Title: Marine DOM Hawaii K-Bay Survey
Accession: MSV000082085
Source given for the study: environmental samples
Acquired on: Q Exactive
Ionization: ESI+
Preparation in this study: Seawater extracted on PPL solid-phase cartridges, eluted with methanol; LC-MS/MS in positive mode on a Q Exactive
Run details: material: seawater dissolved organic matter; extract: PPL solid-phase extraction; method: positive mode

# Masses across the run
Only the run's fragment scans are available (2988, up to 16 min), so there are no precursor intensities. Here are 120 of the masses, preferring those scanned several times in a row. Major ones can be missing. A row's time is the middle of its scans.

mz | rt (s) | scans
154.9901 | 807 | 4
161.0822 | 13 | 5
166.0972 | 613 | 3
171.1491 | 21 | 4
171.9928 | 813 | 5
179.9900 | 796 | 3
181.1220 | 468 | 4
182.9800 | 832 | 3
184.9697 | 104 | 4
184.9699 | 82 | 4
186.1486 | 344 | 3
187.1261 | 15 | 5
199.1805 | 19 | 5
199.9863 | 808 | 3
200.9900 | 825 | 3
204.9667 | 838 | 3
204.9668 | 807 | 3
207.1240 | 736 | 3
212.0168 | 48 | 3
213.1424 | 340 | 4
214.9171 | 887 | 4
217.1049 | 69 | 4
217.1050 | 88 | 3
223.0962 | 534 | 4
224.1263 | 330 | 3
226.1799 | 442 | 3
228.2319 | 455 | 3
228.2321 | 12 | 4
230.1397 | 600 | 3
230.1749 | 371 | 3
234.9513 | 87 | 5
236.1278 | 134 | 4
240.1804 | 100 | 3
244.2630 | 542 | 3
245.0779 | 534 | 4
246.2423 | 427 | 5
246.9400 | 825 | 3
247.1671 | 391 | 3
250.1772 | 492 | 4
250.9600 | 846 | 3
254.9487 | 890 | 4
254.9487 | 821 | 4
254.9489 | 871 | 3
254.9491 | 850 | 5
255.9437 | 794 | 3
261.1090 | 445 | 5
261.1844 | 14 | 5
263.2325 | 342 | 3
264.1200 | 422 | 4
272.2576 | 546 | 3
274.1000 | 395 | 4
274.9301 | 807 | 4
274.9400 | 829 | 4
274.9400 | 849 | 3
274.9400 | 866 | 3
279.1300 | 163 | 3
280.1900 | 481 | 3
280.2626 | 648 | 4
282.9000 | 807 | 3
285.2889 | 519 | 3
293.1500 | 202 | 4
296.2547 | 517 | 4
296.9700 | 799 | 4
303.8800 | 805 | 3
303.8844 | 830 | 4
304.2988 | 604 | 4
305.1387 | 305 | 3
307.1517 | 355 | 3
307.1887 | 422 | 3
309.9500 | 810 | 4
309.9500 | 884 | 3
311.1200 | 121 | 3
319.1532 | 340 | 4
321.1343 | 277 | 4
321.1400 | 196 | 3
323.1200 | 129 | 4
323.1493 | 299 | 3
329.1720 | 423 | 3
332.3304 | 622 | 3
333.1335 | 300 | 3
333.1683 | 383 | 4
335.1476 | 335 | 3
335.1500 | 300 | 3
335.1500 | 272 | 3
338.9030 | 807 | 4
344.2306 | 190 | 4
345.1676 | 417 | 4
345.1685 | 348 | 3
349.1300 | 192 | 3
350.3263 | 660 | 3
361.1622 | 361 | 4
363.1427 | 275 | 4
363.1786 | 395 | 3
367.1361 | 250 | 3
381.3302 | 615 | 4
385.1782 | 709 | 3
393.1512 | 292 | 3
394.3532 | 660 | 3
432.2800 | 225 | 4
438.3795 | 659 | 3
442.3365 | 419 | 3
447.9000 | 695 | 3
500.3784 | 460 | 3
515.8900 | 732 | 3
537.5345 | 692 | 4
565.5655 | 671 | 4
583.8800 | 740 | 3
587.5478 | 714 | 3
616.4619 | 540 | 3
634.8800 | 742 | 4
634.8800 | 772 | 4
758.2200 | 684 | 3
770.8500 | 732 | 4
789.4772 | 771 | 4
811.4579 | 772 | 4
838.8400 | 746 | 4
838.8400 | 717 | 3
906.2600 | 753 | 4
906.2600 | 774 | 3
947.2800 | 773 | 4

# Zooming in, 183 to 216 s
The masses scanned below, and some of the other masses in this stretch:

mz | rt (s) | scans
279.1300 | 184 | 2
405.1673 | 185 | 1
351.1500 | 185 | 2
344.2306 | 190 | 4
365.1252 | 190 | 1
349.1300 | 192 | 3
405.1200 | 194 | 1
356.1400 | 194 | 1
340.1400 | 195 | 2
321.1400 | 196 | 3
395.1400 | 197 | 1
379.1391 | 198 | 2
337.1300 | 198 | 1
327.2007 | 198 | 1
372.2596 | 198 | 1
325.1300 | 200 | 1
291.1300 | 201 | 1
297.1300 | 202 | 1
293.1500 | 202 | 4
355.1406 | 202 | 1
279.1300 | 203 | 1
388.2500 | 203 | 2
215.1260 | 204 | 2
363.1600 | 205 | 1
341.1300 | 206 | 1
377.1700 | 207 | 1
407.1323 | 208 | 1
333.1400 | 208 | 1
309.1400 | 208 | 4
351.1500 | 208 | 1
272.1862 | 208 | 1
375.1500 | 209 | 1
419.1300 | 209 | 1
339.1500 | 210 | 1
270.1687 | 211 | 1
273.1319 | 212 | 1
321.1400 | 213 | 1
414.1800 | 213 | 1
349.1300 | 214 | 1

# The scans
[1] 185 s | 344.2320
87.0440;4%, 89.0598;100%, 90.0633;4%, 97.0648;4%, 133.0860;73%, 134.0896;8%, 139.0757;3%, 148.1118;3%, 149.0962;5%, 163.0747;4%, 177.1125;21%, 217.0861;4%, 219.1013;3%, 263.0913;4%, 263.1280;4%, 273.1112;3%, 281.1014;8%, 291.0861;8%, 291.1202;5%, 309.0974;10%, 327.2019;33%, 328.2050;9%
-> By mass alone: 133.0860 C6H13O3+, 89.0598 C4H9O2+. Commonly read as 133.0860 (polyethylene glycol unit), 89.0598 (polyethylene glycol unit), though other structures fit.

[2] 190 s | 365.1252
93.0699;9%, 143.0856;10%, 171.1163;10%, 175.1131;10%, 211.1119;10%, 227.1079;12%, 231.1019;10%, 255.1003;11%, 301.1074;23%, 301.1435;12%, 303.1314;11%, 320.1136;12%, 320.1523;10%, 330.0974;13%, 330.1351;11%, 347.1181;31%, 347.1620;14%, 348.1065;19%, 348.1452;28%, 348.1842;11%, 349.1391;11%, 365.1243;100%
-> By mass alone: 171.1163 C13H15+, 143.0856 C11H11+, 93.0699 C7H9+.

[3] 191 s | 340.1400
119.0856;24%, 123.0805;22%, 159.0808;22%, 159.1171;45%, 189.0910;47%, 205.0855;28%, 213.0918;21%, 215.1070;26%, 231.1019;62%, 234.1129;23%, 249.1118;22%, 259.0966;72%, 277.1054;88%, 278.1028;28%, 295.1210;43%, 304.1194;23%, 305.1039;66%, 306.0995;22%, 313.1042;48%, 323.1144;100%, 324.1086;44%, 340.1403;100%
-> Ion formula probably C17H18N5O3+.
Peaks: 119.0856 C9H11+ | 123.0805 C8H11O+ | 159.0808 C11H11O+ | 159.1171 C12H15+ | 189.0910 C12H13O2+ | 205.0855 C12H13O3+ | 213.0918 C14H13O2+ | 215.1070 C14H15O2+ | 231.1019 C14H15O3+ | 234.1129 C13H16NO3+ | 249.1118 C12H15N3O3+• | 259.0966 C16H11N4+ | 278.1028 C15H12N5O+ (C2H6O2 lost) | 304.1194 C17H14N5O+ (2 H2O lost) | 305.1039 C17H13N4O2+ (H2O + NH3 lost) | 306.0995 C16H12N5O2+ | 323.1144 C17H15N4O3+ (NH3 lost) | 324.1086 C16H14N5O3+ (CH4 lost) | 340.1403 C17H18N5O3+ precursor

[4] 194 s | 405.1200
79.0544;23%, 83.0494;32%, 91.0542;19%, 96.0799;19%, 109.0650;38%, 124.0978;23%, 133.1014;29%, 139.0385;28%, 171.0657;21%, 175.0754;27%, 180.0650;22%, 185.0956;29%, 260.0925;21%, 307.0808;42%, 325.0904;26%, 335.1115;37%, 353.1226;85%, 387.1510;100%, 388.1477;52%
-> By mass alone: 133.1014 C10H13+, 109.0650 C7H9O+, 91.0542 C7H7+, 83.0494 C5H7O+, 79.0544 C6H7+. Commonly read as 91.0542 (benzyl or tropylium), though other structures fit.

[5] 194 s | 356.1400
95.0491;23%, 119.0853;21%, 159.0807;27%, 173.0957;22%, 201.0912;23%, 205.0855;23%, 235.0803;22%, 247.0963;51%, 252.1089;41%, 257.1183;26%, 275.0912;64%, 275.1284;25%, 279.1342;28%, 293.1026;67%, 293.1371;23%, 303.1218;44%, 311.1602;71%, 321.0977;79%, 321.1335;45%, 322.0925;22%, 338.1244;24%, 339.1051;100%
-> By mass alone: 119.0853 C9H11+, 95.0491 C6H7O+.

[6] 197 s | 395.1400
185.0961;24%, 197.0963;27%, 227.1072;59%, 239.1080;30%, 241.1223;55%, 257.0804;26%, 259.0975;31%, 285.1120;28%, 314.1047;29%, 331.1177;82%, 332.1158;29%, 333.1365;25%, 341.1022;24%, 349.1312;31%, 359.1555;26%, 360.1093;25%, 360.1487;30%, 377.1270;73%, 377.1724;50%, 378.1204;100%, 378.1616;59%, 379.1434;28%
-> Reads as calcium adduct ion (CaC13H29N3O6S+).

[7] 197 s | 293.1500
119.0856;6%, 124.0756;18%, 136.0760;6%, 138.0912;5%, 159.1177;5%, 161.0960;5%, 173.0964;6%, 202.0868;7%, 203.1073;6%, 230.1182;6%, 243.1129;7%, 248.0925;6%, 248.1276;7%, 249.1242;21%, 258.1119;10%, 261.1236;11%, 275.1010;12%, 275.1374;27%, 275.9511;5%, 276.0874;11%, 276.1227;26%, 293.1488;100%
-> Likely formula C15H20N2O4 ([M+H]+, ion C15H21N2O4+). This scan alone may not settle the call.
Ranked candidates for C15H20N2O4 [M+H]+: 16% Epiderstatin, CC1CC(C)C(O)=NC1=CC(=O)CC1CC(=O)N=C(O)C1 | 12% Bripiodionen, CC(C)C1OC(=C2C(=O)C(CC(N)=O)N=C2O)C=CC1C | 4% CC1CC(C)C(O)=C(C(=N)CC2CC(=O)NC(=O)C2)C1=O | 68% something else
Peaks: 119.0856 C9H11+ | 124.0756 C7H10NO+ | 136.0760 C8H10NO+ | 138.0912 C8H12NO+ | 159.1177 C12H15+ | 161.0960 C11H13O+ | 173.0964 C12H13O+ | 202.0868 C12H12NO2+ (C3H9NO2 lost) | 203.1073 C13H15O2+ (C2H6N2O2 lost) | 230.1182 C14H16NO2+ (CH5NO2 lost) | 243.1129 C14H15N2O2+ | 248.0925 C13H14NO4+ (C2H7N lost) | 248.1276 C14H18NO3+ (CH3NO lost) | 249.1242 C13H17N2O3+ (C2H4O lost) | 258.1119 C15H16NO3+ (H2O + NH3 lost) | 261.1236 C14H17N2O3+ (CH4O lost) | 276.1227 C15H18NO4+ (NH3 lost) | 293.1488 C15H21N2O4+ precursor

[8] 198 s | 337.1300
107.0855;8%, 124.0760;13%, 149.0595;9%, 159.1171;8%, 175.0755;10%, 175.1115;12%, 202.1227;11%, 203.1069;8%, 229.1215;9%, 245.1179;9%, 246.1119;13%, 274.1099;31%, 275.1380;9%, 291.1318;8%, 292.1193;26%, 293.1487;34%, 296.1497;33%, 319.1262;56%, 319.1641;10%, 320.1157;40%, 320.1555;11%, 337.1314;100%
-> By mass alone: 159.1171 C12H15+, 124.0760 C7H10NO+, 107.0855 C8H11+.

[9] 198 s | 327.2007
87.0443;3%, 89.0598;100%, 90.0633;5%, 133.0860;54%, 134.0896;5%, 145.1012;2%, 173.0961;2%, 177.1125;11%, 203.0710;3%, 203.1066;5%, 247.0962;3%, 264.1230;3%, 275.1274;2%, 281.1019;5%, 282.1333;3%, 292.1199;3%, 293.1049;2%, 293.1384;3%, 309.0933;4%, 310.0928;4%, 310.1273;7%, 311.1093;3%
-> Tentatively heptaethylene glycol, OCCOCCOCCOCCOCCOCCOCCO or a related isomer (C14H30O8, [M+H]+).
Ranked candidates for C14H30O8 [M+H]+: 14% heptaethylene glycol, OCCOCCOCCOCCOCCOCCOCCO | 86% something else
Peaks: 89.0598 C4H9O2+ | 133.0860 C6H13O3+ | 177.1125 C8H17O4+

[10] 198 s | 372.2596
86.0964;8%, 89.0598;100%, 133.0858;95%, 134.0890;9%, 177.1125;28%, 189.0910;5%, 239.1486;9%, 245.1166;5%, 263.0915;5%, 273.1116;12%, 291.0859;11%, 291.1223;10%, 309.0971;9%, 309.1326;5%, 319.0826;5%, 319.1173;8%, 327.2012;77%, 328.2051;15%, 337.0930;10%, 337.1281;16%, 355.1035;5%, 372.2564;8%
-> Likely formula C16H34O8 ([M+NH4]+, ion C16H38NO8+). Class: Organooxygen compounds.
Ranked candidates for C16H34O8 [M+NH4]+: 20% CCOCCOCCOCCOCCOCCOCCOCCO | 80% something else
Peaks: 89.0598 C4H9O2+ | 133.0858 C6H13O3+ | 177.1125 C8H17O4+ | 189.0910 C12H13O2+ | 239.1486 C10H23O6+ | 327.2012 C14H31O8+ (C2H7N lost) | 372.2564 C16H38NO8+ precursor

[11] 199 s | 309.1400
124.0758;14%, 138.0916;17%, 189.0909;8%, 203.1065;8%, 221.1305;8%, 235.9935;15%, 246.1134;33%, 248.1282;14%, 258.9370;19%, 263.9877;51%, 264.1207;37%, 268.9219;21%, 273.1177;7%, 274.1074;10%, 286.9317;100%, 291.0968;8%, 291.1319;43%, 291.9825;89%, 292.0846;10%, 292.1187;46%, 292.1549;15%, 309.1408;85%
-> Reads as calcium adduct ion (CaC12H29O4S+).

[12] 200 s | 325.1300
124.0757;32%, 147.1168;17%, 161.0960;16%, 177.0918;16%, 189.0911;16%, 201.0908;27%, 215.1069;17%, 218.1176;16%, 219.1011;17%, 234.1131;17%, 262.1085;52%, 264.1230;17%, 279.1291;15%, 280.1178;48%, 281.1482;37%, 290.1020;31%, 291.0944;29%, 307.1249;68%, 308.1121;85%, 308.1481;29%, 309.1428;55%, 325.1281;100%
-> Reads as calcium adduct ion (CaC13H26O5Na+).

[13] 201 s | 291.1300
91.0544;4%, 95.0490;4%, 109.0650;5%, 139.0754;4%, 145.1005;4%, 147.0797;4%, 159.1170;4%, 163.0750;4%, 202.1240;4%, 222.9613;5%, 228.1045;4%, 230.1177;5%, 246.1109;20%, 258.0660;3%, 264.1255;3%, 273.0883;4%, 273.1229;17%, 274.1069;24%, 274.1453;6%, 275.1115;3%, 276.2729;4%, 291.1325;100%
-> By mass alone: 109.0650 C7H9O+, 91.0544 C7H7+. Commonly read as 91.0544 (benzyl or tropylium), though other structures fit.

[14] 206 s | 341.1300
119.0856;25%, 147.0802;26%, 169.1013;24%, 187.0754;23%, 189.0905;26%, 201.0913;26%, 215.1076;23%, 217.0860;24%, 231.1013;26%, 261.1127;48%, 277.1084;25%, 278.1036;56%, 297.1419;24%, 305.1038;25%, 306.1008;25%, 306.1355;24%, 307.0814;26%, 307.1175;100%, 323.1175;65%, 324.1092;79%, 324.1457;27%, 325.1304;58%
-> Mass differences fit CO2 to 297.1419. By mass alone: 169.1013 C13H13+, 119.0856 C9H11+.

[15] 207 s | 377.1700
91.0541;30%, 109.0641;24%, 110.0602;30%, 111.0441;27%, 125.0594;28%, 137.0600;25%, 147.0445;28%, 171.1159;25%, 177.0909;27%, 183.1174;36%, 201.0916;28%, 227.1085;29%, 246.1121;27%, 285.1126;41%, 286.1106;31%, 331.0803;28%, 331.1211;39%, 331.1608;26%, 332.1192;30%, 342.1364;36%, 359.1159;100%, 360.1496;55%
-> By mass alone: 111.0441 C6H7O2+, 110.0602 C6H8NO+, 91.0541 C7H7+. Commonly read as 91.0541 (benzyl or tropylium), though other structures fit.

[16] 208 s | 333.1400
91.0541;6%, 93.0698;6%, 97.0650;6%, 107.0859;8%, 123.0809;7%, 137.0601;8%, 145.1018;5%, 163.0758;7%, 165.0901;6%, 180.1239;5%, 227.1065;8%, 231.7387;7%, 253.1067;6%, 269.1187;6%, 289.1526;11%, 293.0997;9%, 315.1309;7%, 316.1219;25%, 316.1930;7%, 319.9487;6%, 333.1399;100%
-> Mass differences fit H2O to 315.1309. By mass alone: 123.0809 C8H11O+, 107.0859 C8H11+, 97.0650 C6H9O+, 93.0698 C7H9+, 91.0541 C7H7+. Commonly read as 91.0541 (benzyl or tropylium), though other structures fit.

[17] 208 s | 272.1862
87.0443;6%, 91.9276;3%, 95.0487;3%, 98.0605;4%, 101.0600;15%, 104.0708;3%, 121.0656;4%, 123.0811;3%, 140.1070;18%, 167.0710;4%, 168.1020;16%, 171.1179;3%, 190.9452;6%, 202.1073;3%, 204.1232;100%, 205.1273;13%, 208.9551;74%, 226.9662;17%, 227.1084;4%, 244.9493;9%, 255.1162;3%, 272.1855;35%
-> Ion formula probably C14H26NO4+. This scan alone may not settle the call.
Peaks: 87.0443 C4H7O2+ | 98.0605 C5H8NO+ | 101.0600 C5H9O2+ | 140.1070 C8H14NO+ | 168.1020 C9H14NO2+ | 204.1232 C9H18NO4+ (C5H8 lost) | 272.1855 C14H26NO4+ precursor

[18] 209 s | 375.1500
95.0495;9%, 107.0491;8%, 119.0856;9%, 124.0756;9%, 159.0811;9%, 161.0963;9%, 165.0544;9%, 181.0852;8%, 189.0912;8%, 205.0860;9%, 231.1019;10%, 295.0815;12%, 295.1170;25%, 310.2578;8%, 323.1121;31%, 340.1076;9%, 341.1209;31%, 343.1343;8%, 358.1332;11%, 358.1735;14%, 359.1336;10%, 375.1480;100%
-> By mass alone: 119.0856 C9H11+, 107.0491 C7H7O+, 95.0495 C6H7O+. Candidate ion formulas, none certain: C14H23N4O8+, score 0.12.

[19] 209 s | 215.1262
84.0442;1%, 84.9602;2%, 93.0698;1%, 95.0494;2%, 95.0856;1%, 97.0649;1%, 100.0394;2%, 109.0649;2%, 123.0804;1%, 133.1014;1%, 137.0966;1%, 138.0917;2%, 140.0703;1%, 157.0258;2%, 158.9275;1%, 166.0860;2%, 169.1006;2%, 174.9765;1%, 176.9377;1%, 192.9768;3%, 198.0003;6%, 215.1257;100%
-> By mass alone: 138.0917 C8H12NO+, 123.0804 C8H11O+, 109.0649 C7H9O+, 97.0649 C6H9O+, 95.0856 C7H11+, 95.0494 C6H7O+, 93.0698 C7H9+.

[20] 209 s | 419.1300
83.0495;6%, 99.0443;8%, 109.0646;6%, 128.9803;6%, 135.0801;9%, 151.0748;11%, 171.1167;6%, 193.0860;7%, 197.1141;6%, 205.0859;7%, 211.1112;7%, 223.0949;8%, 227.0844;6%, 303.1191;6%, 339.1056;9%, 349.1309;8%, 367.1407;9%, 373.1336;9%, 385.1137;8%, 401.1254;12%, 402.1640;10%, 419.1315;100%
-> Ion formula probably C19H24NaO9+.
Peaks: 83.0495 C5H7O+ | 99.0443 C5H7O2+ | 109.0646 C7H9O+ | 128.9803 C2H2NaO5+ | 135.0801 C9H11O+ | 151.0748 C9H11O2+ | 171.1167 C13H15+ | 193.0860 C11H13O3+ | 197.1141 C9H18NaO3+ | 205.0859 C12H13O3+ | 211.1112 C15H15O+ | 223.0949 C10H16NaO4+ | 303.1191 C15H20NaO5+ | 339.1056 C14H20NaO8+ (C5H4O lost) | 367.1407 C18H23O8+ (CHNaO lost) | 419.1315 C19H24NaO9+ precursor

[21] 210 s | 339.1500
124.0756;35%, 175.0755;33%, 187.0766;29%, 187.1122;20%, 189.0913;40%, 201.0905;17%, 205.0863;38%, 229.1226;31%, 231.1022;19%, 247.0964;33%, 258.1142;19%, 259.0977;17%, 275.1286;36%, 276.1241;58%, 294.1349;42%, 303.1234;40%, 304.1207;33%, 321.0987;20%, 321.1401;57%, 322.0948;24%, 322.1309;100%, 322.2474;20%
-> Reads as calcium adduct ion (CaC13H31O5S+).

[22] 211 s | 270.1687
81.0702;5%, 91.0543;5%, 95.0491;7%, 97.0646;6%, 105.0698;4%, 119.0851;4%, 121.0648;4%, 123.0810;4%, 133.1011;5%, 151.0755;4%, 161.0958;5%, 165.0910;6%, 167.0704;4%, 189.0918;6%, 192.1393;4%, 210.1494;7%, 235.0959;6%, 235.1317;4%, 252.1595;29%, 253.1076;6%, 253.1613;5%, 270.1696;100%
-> Ion formula probably C14H24NO4+.
Peaks: 81.0702 C6H9+ | 91.0543 C7H7+ | 95.0491 C6H7O+ | 97.0646 C6H9O+ | 105.0698 C8H9+ | 119.0851 C9H11+ | 121.0648 C8H9O+ | 123.0810 C8H11O+ | 133.1011 C10H13+ | 151.0755 C9H11O2+ | 161.0958 C11H13O+ | 165.0910 C10H13O2+ | 167.0704 C9H11O3+ | 189.0918 C12H13O2+ | 192.1393 C12H18NO+ (C2H6O3 lost) | 210.1494 C12H20NO2+ (C2H4O2 lost) | 235.1317 C14H19O3+ (H2O + NH3 lost) | 252.1595 C14H22NO3+ (H2O lost) | 270.1696 C14H24NO4+ precursor

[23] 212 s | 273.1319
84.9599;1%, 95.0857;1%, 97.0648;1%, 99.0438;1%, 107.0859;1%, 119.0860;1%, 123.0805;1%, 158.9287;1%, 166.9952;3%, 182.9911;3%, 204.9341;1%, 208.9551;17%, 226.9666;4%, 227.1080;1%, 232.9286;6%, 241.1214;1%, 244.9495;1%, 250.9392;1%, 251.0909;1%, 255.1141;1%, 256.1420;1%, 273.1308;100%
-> By mass alone: 123.0805 C8H11O+, 119.0860 C9H11+, 107.0859 C8H11+, 97.0648 C6H9O+, 95.0857 C7H11+.

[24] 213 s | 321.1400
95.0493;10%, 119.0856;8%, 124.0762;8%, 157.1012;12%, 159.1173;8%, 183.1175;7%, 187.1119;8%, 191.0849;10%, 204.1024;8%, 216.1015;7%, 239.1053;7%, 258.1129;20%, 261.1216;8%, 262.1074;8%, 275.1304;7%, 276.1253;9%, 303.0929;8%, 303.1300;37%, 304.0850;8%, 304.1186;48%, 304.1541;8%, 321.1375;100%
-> Mass differences fit H2O to 303.1300. By mass alone: 157.1012 C12H13+, 124.0762 C7H10NO+, 119.0856 C9H11+, 95.0493 C6H7O+.

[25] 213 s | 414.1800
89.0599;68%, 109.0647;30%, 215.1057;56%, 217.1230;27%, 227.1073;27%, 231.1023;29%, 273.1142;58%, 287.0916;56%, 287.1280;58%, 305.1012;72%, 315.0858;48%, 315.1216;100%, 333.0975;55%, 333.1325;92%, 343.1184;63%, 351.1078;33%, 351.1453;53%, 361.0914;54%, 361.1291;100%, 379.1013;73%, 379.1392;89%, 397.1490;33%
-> Reads as metal adduct ion. This scan alone may not settle the call.

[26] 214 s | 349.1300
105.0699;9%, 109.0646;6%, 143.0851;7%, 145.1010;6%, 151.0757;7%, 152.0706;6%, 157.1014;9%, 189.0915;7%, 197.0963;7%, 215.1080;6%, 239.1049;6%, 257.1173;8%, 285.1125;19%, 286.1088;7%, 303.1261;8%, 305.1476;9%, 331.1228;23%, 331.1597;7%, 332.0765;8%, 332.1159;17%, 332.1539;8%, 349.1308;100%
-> Mass differences fit CH2O2 to 303.1261. By mass alone: 157.1014 C12H13+, 152.0706 C8H10NO2+, 145.1010 C11H13+, 143.0851 C11H11+, 105.0699 C8H9+.

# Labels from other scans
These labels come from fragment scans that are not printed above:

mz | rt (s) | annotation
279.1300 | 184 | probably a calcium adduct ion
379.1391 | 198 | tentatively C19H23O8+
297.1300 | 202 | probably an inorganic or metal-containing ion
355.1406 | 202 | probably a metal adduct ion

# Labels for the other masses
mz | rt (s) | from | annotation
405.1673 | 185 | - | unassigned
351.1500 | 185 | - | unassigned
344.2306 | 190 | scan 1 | unassigned
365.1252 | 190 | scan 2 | unassigned
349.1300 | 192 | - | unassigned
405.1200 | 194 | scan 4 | unassigned
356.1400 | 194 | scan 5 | unassigned
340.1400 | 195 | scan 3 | tentatively C17H18N5O3+
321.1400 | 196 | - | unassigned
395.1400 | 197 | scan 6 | probably a calcium adduct ion
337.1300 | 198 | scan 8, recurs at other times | unassigned (perhaps background, or a peak's tail)
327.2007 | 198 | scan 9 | tentatively heptaethylene glycol or an isomer, C14H30O8 [M+H]+, usually a lab contaminant
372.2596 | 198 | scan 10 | probably C16H34O8 [M+NH4]+
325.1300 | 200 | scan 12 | probably a calcium adduct ion
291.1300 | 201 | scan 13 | unassigned
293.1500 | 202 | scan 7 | probably C15H20N2O4 [M+H]+
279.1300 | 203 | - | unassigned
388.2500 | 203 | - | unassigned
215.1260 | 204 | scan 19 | unassigned
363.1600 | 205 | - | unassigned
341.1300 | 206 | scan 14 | unassigned
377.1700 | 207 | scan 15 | unassigned
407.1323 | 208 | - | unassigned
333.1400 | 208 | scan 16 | unassigned
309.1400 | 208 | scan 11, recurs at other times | probably a calcium adduct ion (perhaps background, or a peak's tail)
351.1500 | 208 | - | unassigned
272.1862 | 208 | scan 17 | tentatively C14H26NO4+
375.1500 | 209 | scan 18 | unassigned
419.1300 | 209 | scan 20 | tentatively C19H24NaO9+
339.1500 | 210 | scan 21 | probably a calcium adduct ion
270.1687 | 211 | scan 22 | tentatively C14H24NO4+
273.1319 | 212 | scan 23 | unassigned
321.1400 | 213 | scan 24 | unassigned
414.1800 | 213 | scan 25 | probably a metal adduct ion
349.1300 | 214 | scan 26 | unassigned